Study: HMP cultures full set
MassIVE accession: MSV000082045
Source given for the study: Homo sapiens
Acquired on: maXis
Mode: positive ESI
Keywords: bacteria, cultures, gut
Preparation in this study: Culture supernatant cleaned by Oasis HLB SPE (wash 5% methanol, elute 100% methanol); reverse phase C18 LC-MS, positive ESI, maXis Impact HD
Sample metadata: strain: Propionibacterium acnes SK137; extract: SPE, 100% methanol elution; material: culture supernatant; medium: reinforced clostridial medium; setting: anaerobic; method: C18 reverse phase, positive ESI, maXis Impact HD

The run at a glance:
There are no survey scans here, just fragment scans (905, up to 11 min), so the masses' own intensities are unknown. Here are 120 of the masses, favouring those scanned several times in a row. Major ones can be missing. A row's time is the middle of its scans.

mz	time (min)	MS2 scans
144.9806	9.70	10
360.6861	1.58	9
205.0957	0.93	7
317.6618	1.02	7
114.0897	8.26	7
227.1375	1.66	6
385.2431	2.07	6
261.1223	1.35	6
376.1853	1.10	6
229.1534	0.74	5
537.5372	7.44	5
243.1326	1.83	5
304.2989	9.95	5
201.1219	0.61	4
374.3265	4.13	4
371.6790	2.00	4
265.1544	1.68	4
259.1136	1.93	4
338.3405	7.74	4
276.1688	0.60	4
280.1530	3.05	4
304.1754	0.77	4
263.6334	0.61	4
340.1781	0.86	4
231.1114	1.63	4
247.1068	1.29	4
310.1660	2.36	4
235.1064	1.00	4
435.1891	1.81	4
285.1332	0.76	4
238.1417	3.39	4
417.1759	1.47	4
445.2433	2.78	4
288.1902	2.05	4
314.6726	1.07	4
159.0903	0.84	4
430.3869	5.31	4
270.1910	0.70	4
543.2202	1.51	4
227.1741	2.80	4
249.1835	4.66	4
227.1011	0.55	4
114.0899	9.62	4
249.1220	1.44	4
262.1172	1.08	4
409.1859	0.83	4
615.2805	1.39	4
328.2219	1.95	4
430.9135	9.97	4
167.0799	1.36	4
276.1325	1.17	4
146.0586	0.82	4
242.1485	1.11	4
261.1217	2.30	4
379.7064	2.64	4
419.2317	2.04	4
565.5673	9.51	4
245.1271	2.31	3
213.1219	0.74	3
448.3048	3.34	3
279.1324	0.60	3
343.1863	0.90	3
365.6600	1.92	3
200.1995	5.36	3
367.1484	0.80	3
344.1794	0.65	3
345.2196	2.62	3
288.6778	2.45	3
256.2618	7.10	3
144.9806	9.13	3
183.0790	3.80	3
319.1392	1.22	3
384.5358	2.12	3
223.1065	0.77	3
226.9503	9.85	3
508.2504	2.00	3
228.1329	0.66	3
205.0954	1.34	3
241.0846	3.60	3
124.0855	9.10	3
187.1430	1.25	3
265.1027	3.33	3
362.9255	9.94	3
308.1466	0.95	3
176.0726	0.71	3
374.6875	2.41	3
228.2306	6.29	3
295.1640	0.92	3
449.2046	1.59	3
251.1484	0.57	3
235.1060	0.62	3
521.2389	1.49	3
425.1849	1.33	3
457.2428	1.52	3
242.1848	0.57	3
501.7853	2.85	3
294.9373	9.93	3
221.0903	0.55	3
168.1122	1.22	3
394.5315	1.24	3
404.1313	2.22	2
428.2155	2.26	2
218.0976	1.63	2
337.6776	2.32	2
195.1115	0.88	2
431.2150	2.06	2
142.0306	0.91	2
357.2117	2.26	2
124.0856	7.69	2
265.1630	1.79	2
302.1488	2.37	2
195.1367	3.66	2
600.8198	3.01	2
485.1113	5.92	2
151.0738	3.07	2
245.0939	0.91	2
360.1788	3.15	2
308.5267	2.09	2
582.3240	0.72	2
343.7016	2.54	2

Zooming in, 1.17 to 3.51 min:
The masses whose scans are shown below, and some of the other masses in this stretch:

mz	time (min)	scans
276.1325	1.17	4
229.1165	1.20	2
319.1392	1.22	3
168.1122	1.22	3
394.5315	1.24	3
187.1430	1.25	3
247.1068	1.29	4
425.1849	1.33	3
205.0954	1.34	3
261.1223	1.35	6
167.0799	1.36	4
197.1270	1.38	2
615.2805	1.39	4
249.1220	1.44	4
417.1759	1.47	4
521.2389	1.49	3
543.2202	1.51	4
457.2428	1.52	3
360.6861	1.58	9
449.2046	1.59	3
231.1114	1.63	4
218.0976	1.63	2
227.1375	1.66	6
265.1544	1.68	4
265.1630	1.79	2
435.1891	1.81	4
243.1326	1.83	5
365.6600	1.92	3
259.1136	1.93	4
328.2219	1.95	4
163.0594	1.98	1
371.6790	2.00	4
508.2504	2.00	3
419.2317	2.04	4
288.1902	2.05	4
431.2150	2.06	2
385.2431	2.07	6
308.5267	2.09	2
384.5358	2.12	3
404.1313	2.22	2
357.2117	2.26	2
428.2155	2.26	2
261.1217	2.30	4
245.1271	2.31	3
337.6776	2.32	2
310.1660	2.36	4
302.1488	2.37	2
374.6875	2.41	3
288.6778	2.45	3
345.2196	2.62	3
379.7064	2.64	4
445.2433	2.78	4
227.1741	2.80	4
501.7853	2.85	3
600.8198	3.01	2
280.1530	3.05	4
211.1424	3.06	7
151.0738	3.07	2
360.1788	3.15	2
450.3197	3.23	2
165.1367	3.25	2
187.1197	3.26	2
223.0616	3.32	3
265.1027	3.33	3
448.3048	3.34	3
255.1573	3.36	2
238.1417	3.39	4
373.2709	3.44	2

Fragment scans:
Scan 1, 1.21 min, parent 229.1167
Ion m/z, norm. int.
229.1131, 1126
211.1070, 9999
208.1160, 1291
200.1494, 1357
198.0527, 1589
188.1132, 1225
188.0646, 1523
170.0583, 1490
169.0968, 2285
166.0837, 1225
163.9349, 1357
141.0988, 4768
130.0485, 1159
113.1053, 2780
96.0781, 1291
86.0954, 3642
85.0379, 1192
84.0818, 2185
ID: Composition C10H17N2O4+; not identified further. This scan alone may not settle the call.

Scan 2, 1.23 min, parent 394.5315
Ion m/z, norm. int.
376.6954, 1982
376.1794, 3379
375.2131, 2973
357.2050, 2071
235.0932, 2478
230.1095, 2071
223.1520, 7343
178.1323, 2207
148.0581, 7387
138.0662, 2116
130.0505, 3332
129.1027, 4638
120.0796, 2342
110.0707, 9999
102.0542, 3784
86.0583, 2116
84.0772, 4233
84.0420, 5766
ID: Low-mass fragments fit 129.1027 C6H13N2O+, 102.0542 C4H8NO2+. No formula scored well. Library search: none.

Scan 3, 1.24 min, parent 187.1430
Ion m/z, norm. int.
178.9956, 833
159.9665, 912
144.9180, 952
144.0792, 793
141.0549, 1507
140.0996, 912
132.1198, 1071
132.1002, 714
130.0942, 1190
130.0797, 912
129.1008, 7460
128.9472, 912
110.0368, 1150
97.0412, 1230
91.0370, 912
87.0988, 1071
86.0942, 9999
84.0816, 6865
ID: Composition C9H19N2O2+; not identified further. This scan alone may not settle the call. Some main peaks are unassigned, so the spectrum may be mixed.

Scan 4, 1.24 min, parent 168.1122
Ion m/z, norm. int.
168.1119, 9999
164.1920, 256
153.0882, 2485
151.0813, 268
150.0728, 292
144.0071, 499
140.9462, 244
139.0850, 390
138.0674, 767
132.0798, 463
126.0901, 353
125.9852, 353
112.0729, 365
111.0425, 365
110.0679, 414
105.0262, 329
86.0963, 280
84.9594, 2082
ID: Ion formula probably C8H14N3O+. This scan alone may not settle the call.

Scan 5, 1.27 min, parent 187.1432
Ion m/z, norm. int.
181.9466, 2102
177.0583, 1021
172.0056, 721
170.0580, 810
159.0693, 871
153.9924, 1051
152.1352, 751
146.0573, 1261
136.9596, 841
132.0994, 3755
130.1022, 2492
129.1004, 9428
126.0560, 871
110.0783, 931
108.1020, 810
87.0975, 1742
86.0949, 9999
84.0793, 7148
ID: Composition C9H19N2O2+; not identified further. This scan alone may not settle the call. Some main peaks are unassigned, so the spectrum may be mixed.

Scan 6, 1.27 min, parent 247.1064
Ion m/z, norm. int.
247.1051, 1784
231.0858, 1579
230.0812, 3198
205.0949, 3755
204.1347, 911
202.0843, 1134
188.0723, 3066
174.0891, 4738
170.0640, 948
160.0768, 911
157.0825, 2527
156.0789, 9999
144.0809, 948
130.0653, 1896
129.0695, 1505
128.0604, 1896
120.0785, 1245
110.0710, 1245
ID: Composition C13H15N2O3+; not identified further. This scan alone may not settle the call.

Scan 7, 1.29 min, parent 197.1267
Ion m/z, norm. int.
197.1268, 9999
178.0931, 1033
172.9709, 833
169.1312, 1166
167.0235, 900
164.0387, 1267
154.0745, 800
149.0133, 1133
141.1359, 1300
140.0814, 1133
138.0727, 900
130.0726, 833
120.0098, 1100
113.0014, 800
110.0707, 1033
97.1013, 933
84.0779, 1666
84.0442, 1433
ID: Composition C10H17N2O2+; not identified further. This scan alone may not settle the call.

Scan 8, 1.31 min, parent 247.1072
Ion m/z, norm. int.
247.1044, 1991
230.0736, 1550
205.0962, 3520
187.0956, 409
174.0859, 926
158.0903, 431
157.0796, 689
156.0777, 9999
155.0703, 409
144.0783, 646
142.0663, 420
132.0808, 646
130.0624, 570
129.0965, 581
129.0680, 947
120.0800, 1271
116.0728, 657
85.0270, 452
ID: Likely formula C13H14N2O3 ([M+H]+, ion C13H15N2O3+). Estimated probability 0.80.
Assigned peaks:
  m/z 85.0270 C4H5O2+
  m/z 120.0800 C8H10N+
  m/z 132.0808 C9H10N+
  m/z 155.0703 C8H11O3+ loss of C5H4N2
  m/z 205.0962 C11H13N2O2+ loss of C2H2O
  m/z 247.1044 precursor

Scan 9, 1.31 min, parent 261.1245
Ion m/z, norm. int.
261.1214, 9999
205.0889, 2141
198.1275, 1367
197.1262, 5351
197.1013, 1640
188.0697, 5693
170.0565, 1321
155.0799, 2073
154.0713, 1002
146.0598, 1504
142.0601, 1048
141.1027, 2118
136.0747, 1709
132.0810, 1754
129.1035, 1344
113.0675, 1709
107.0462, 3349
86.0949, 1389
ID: Ion formula probably C14H17N2O3+.

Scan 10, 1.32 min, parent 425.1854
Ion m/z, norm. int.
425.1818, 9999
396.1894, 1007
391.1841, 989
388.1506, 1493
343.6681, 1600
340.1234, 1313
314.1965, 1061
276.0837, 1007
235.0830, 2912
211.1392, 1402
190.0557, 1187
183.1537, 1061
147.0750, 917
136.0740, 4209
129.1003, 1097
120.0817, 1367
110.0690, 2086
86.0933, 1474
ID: Low-mass fragments fit 147.0750 C5H11N2O3+. No formula scored well. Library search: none.

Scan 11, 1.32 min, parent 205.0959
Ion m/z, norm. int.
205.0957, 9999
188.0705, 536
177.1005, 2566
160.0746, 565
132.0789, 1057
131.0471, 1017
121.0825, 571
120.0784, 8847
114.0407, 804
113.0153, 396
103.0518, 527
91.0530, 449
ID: Composition C11H13N2O2+; not identified further. This scan alone may not settle the call.

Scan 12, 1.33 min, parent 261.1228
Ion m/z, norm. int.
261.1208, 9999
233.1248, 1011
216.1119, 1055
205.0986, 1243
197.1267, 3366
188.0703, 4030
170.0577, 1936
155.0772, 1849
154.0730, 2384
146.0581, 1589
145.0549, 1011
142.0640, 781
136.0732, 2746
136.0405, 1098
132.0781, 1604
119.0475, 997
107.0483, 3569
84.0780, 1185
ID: Tentatively cyclo(tyrosyl-prolyl), O=C1NC(Cc2ccc(O)cc2)C(=O)N2CCCC12 or a related isomer (C14H16N2O3, [M+H]+).

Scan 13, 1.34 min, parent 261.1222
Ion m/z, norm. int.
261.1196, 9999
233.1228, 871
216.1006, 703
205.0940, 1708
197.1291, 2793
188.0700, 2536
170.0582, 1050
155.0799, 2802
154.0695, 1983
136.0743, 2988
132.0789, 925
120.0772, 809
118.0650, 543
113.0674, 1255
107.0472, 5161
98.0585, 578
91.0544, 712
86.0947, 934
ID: Neutral losses: CH3NO to 216.1006, C3H9NO2 to 170.0582, C5H7NO3 to 132.0789. Low-mass fragments fit 118.0650 C8H8N+, 91.0544 C7H7+. No formula scored well. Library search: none.

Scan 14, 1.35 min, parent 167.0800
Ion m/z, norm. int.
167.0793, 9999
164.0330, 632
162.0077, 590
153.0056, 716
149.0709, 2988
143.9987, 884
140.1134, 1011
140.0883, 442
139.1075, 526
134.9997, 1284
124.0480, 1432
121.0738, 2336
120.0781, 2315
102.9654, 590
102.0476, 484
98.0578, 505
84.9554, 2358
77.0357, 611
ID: Neutral losses: CH2O2 to 121.0738. No formula scored well. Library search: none.

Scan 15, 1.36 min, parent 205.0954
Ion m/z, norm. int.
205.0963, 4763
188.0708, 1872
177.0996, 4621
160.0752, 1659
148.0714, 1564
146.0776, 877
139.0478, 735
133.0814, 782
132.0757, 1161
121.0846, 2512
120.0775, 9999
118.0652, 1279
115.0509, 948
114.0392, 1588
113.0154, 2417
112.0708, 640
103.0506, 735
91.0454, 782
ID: Composition C11H13N2O2+; not identified further. This scan alone may not settle the call. Some main peaks are unassigned, so the spectrum may be mixed.

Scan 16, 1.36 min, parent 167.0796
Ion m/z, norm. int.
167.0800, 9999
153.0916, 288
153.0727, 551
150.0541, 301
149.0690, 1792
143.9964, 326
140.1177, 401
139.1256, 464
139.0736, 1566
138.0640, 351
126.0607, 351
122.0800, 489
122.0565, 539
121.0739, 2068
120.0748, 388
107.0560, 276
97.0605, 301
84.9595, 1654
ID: Neutral losses: H2O to 149.0690, CH2O2 to 121.0739. No formula scored well. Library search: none.

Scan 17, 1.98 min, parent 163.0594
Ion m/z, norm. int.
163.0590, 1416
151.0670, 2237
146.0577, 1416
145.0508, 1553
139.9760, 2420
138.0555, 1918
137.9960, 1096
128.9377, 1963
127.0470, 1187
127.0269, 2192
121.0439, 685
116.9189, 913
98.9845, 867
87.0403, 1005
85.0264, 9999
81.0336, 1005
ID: Composition C6H11O5+; not identified further. Some main peaks are unassigned, so the spectrum may be mixed.

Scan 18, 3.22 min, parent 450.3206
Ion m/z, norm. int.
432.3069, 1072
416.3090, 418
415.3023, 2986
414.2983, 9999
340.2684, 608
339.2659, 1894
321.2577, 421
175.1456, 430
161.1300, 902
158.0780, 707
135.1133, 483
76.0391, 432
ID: Likely Glycoursodeoxycholic acid, CC(CCC(=O)NCC(=O)O)C1CCC2C3C(O)CC4CC(O)CCC4(C)C3CCC12C (C26H43NO5, [M+H]+). This scan alone may not settle the call. Estimated probability 0.78.
Assigned peaks:
  m/z 76.0391 C2H6NO2+
  m/z 321.2577 C24H33+
  m/z 339.2659 C24H35O+
  m/z 414.2983 C26H40NO3+ loss of 2 H2O
  m/z 432.3069 C26H42NO4+ loss of H2O
Candidates for C26H43NO5 [M+H]+, with the chance of each:
  Glycoursodeoxycholic acid, CC(CCC(=O)NCC(=O)O)C1CCC2C3C(O)CC4CC(O)CCC4(C)C3CCC12C 0.78
  glycodeoxycholic acid, CC(CCC(=O)NCC(=O)O)C1CCC2C3CCC4CC(O)CCC4(C)C3CC(O)C12C 0.03
  not listed 0.19

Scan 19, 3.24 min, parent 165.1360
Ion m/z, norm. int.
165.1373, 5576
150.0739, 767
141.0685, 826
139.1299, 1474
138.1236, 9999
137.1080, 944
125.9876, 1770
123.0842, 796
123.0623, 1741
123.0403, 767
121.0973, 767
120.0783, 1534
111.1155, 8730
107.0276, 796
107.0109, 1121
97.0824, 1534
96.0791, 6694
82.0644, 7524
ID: Neutral losses: C2H7N to 120.0783. Low-mass fragments fit 111.1155 C8H15+, 82.0644 C5H8N+. No formula scored well. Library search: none.

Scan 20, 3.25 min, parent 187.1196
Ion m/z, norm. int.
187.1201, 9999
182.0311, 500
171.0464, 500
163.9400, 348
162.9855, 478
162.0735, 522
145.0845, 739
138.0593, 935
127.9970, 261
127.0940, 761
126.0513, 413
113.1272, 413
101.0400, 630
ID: Ion formula probably C10H16N2Na+. Another ion of the same compound would help confirm this.

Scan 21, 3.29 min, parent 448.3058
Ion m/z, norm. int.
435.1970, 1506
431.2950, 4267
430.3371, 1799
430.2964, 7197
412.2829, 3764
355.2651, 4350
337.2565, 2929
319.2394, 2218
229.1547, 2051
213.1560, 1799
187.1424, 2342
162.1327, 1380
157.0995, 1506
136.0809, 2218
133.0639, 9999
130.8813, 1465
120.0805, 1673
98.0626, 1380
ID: Composition C26H42NO5+; not identified further. Some main peaks are unassigned, so the spectrum may be mixed.

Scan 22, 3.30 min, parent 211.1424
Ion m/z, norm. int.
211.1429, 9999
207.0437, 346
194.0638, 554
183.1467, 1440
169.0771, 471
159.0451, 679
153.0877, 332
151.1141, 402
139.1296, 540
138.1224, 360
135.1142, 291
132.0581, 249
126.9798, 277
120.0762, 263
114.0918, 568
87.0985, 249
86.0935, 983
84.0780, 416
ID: Composition C11H19N2O2+; not identified further. This scan alone may not settle the call.

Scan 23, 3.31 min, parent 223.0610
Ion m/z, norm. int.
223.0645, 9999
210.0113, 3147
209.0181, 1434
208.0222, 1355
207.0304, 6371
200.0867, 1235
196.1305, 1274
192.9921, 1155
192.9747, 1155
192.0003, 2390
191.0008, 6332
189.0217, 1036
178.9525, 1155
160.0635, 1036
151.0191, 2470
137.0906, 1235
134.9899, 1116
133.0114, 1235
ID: No formula scored well. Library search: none.

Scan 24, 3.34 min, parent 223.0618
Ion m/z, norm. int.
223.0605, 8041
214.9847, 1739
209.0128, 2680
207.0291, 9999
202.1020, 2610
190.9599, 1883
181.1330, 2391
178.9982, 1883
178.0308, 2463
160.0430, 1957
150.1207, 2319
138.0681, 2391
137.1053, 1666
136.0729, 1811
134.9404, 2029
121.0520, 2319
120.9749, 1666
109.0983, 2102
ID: Reads as siloxane background ion. This scan alone may not settle the call. Estimated probability 0.93.

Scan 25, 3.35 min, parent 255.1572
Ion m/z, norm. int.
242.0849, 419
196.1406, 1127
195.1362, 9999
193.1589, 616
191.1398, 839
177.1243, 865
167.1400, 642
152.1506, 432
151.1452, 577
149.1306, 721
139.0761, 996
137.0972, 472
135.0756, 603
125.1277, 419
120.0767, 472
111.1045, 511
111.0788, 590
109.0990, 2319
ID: Ion formula probably C14H23O4+. This scan alone may not settle the call. Estimated probability 0.88.
Assigned peaks:
  m/z 139.0761 C8H11O2+
  m/z 193.1589 C13H21O+ loss of CH2O3
  m/z 195.1362 C12H19O2+ loss of C2H4O2

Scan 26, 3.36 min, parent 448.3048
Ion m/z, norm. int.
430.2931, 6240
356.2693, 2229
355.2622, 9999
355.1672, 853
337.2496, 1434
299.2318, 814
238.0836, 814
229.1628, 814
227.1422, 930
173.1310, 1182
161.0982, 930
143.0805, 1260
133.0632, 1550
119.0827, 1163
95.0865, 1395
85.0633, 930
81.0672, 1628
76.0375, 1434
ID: Likely formula C26H41NO5 ([M+H]+, ion C26H42NO5+). Estimated probability 0.72.
Assigned peaks:
  m/z 85.0633 C5H9O+
  m/z 95.0865 C7H11+
  m/z 133.0632 C9H9O+
  m/z 173.1310 C13H17+
  m/z 227.1422 C16H19O+
  m/z 337.2496 C24H33O+
  m/z 355.2622 C24H35O2+ loss of C2H7NO3
  m/z 356.2693 C24H36O2+•
  m/z 430.2931 C26H40NO4+ loss of H2O

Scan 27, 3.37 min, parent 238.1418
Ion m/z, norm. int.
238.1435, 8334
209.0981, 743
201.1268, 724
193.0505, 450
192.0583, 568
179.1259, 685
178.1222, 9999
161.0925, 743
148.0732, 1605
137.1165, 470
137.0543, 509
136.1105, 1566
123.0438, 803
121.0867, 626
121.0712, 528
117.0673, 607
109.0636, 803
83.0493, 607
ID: Likely formula C13H19NO3 ([M+H]+, ion C13H20NO3+). This scan alone may not settle the call. Estimated probability 0.78.
Assigned peaks:
  m/z 83.0493 C5H7O+
  m/z 109.0636 C7H9O+
  m/z 121.0867 C5H13O3+
  m/z 123.0438 C7H7O2+
  m/z 136.1105 C9H14N+
  m/z 178.1222 C11H16NO+ loss of C2H4O2
  m/z 238.1435 precursor

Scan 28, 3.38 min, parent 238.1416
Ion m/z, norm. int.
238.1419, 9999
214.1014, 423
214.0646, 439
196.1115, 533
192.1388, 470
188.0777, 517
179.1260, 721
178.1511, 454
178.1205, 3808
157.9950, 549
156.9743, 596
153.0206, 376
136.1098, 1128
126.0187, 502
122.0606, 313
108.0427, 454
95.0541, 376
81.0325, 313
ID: Ion formula probably C11H21NNaO3+. Estimated probability 0.61.
Assigned peaks:
  m/z 81.0325 C5H5O+
  m/z 108.0427 C4H7NNaO+
  m/z 122.0606 C7H8NO+
  m/z 136.1098 C7H15NNa+
  m/z 178.1205 C9H17NNaO+ loss of C2H4O2
  m/z 238.1419 precursor

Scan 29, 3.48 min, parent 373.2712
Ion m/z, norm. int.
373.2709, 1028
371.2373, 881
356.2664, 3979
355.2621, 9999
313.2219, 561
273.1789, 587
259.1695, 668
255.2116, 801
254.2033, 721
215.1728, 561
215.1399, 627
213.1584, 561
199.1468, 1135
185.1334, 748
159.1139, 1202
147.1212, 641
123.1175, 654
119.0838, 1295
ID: Composition C24H37O3+; not identified further. This scan alone may not settle the call. Estimated probability 0.97.
Assigned peaks:
  m/z 123.1175 C9H15+
  m/z 199.1468 C15H19+
  m/z 255.2116 C19H27+
  m/z 259.1695 C17H23O2+
  m/z 355.2621 C24H35O2+ loss of H2O
  m/z 373.2709 precursor

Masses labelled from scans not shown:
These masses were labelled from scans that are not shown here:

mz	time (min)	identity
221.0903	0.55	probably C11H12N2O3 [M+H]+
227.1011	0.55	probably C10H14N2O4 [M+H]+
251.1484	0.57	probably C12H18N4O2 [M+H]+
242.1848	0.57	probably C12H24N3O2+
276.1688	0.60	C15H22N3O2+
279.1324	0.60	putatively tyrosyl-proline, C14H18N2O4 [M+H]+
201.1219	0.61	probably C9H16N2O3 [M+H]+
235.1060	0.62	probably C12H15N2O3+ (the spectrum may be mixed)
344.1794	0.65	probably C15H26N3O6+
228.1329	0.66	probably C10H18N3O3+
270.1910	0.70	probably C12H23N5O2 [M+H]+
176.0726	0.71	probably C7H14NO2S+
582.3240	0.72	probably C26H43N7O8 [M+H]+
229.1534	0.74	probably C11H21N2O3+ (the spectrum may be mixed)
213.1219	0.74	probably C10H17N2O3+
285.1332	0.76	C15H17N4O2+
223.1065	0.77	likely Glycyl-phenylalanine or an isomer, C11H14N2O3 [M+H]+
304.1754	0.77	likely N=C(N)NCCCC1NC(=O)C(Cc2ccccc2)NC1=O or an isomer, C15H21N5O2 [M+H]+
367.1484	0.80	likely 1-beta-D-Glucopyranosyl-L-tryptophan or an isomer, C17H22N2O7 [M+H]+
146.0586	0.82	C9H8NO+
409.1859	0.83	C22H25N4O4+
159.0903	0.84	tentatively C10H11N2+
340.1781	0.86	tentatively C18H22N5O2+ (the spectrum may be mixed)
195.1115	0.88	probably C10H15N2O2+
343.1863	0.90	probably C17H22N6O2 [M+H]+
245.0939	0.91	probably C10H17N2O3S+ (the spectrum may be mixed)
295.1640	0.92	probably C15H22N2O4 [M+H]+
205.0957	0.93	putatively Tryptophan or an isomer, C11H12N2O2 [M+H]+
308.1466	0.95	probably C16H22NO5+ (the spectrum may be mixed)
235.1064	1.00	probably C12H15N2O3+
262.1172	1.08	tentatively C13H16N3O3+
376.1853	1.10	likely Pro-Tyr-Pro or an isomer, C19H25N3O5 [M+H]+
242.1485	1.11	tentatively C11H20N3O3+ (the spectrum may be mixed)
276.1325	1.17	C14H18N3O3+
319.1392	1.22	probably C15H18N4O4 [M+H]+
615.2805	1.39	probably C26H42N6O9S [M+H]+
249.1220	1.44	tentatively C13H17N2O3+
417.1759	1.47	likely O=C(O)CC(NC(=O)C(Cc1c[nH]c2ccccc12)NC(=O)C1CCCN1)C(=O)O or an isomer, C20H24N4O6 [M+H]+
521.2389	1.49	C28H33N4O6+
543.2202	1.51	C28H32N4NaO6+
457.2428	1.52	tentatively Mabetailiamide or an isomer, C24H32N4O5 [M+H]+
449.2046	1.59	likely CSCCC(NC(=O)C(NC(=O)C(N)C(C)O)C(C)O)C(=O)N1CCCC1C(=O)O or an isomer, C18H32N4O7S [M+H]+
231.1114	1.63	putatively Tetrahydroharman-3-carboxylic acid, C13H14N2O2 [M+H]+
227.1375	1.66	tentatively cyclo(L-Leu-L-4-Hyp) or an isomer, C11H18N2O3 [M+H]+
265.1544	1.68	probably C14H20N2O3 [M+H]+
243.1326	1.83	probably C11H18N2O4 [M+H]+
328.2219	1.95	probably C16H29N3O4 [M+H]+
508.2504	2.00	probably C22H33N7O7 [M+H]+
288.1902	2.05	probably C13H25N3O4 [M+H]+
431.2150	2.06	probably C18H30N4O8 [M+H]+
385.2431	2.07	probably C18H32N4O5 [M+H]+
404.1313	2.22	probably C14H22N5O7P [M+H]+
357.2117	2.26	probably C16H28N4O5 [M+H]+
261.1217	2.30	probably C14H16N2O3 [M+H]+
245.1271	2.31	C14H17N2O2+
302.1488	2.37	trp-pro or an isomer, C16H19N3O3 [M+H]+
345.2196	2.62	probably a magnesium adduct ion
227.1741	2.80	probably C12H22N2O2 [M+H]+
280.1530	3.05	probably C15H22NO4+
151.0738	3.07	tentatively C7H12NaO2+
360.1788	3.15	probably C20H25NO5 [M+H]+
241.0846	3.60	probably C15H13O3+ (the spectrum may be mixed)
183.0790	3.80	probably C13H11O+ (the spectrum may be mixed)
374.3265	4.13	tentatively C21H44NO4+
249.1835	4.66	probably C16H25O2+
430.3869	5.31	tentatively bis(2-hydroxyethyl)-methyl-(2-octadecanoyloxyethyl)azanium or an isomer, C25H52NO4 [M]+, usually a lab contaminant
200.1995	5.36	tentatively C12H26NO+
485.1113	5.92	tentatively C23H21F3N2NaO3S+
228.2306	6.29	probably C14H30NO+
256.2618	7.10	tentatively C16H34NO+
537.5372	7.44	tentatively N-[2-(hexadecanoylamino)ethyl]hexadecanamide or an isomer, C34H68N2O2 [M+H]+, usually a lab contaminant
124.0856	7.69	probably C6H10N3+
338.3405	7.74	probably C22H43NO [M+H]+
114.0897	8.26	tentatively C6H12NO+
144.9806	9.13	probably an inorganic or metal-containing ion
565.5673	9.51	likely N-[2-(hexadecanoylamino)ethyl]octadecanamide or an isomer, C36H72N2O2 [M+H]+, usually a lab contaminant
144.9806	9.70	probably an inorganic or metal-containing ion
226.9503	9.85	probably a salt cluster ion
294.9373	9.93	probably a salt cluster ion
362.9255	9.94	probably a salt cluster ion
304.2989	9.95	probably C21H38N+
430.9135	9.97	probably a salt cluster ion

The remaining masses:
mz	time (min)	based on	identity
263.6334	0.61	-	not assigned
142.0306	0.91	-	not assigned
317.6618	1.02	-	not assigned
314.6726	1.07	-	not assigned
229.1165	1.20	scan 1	probably C10H17N2O4+
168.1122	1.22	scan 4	tentatively C8H14N3O+
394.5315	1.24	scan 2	not assigned
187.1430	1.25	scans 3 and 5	probably C9H19N2O2+ (the spectrum may be mixed)
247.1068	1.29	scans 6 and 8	probably C13H14N2O3 [M+H]+
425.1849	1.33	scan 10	not assigned
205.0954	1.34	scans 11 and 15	probably C11H13N2O2+
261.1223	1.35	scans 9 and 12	tentatively cyclo(tyrosyl-prolyl) or an isomer, C14H16N2O3 [M+H]+
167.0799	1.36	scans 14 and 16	not assigned
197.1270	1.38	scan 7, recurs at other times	probably C10H17N2O2+ (perhaps background, or a peak's tail)
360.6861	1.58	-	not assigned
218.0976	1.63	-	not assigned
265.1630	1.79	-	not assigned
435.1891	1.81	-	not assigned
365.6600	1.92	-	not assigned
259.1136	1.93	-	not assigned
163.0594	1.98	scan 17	probably C6H11O5+ (the spectrum may be mixed)
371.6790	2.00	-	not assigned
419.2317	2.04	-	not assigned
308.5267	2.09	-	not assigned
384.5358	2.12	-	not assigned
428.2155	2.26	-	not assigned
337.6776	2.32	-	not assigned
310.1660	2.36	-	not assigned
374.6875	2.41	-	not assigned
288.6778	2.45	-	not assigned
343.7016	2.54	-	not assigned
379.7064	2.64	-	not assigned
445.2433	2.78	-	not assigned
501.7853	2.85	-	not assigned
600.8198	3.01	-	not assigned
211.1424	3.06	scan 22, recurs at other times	probably C11H19N2O2+ (perhaps background, or a peak's tail)
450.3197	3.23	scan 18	likely Glycoursodeoxycholic acid, C26H43NO5 [M+H]+
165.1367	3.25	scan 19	not assigned
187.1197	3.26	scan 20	tentatively C10H16N2Na+
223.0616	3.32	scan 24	probably a siloxane background ion
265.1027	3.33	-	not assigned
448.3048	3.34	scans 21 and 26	probably C26H41NO5 [M+H]+
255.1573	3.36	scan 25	tentatively C14H23O4+
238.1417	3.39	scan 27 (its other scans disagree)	probably C13H19NO3 [M+H]+
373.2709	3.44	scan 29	probably C24H37O3+
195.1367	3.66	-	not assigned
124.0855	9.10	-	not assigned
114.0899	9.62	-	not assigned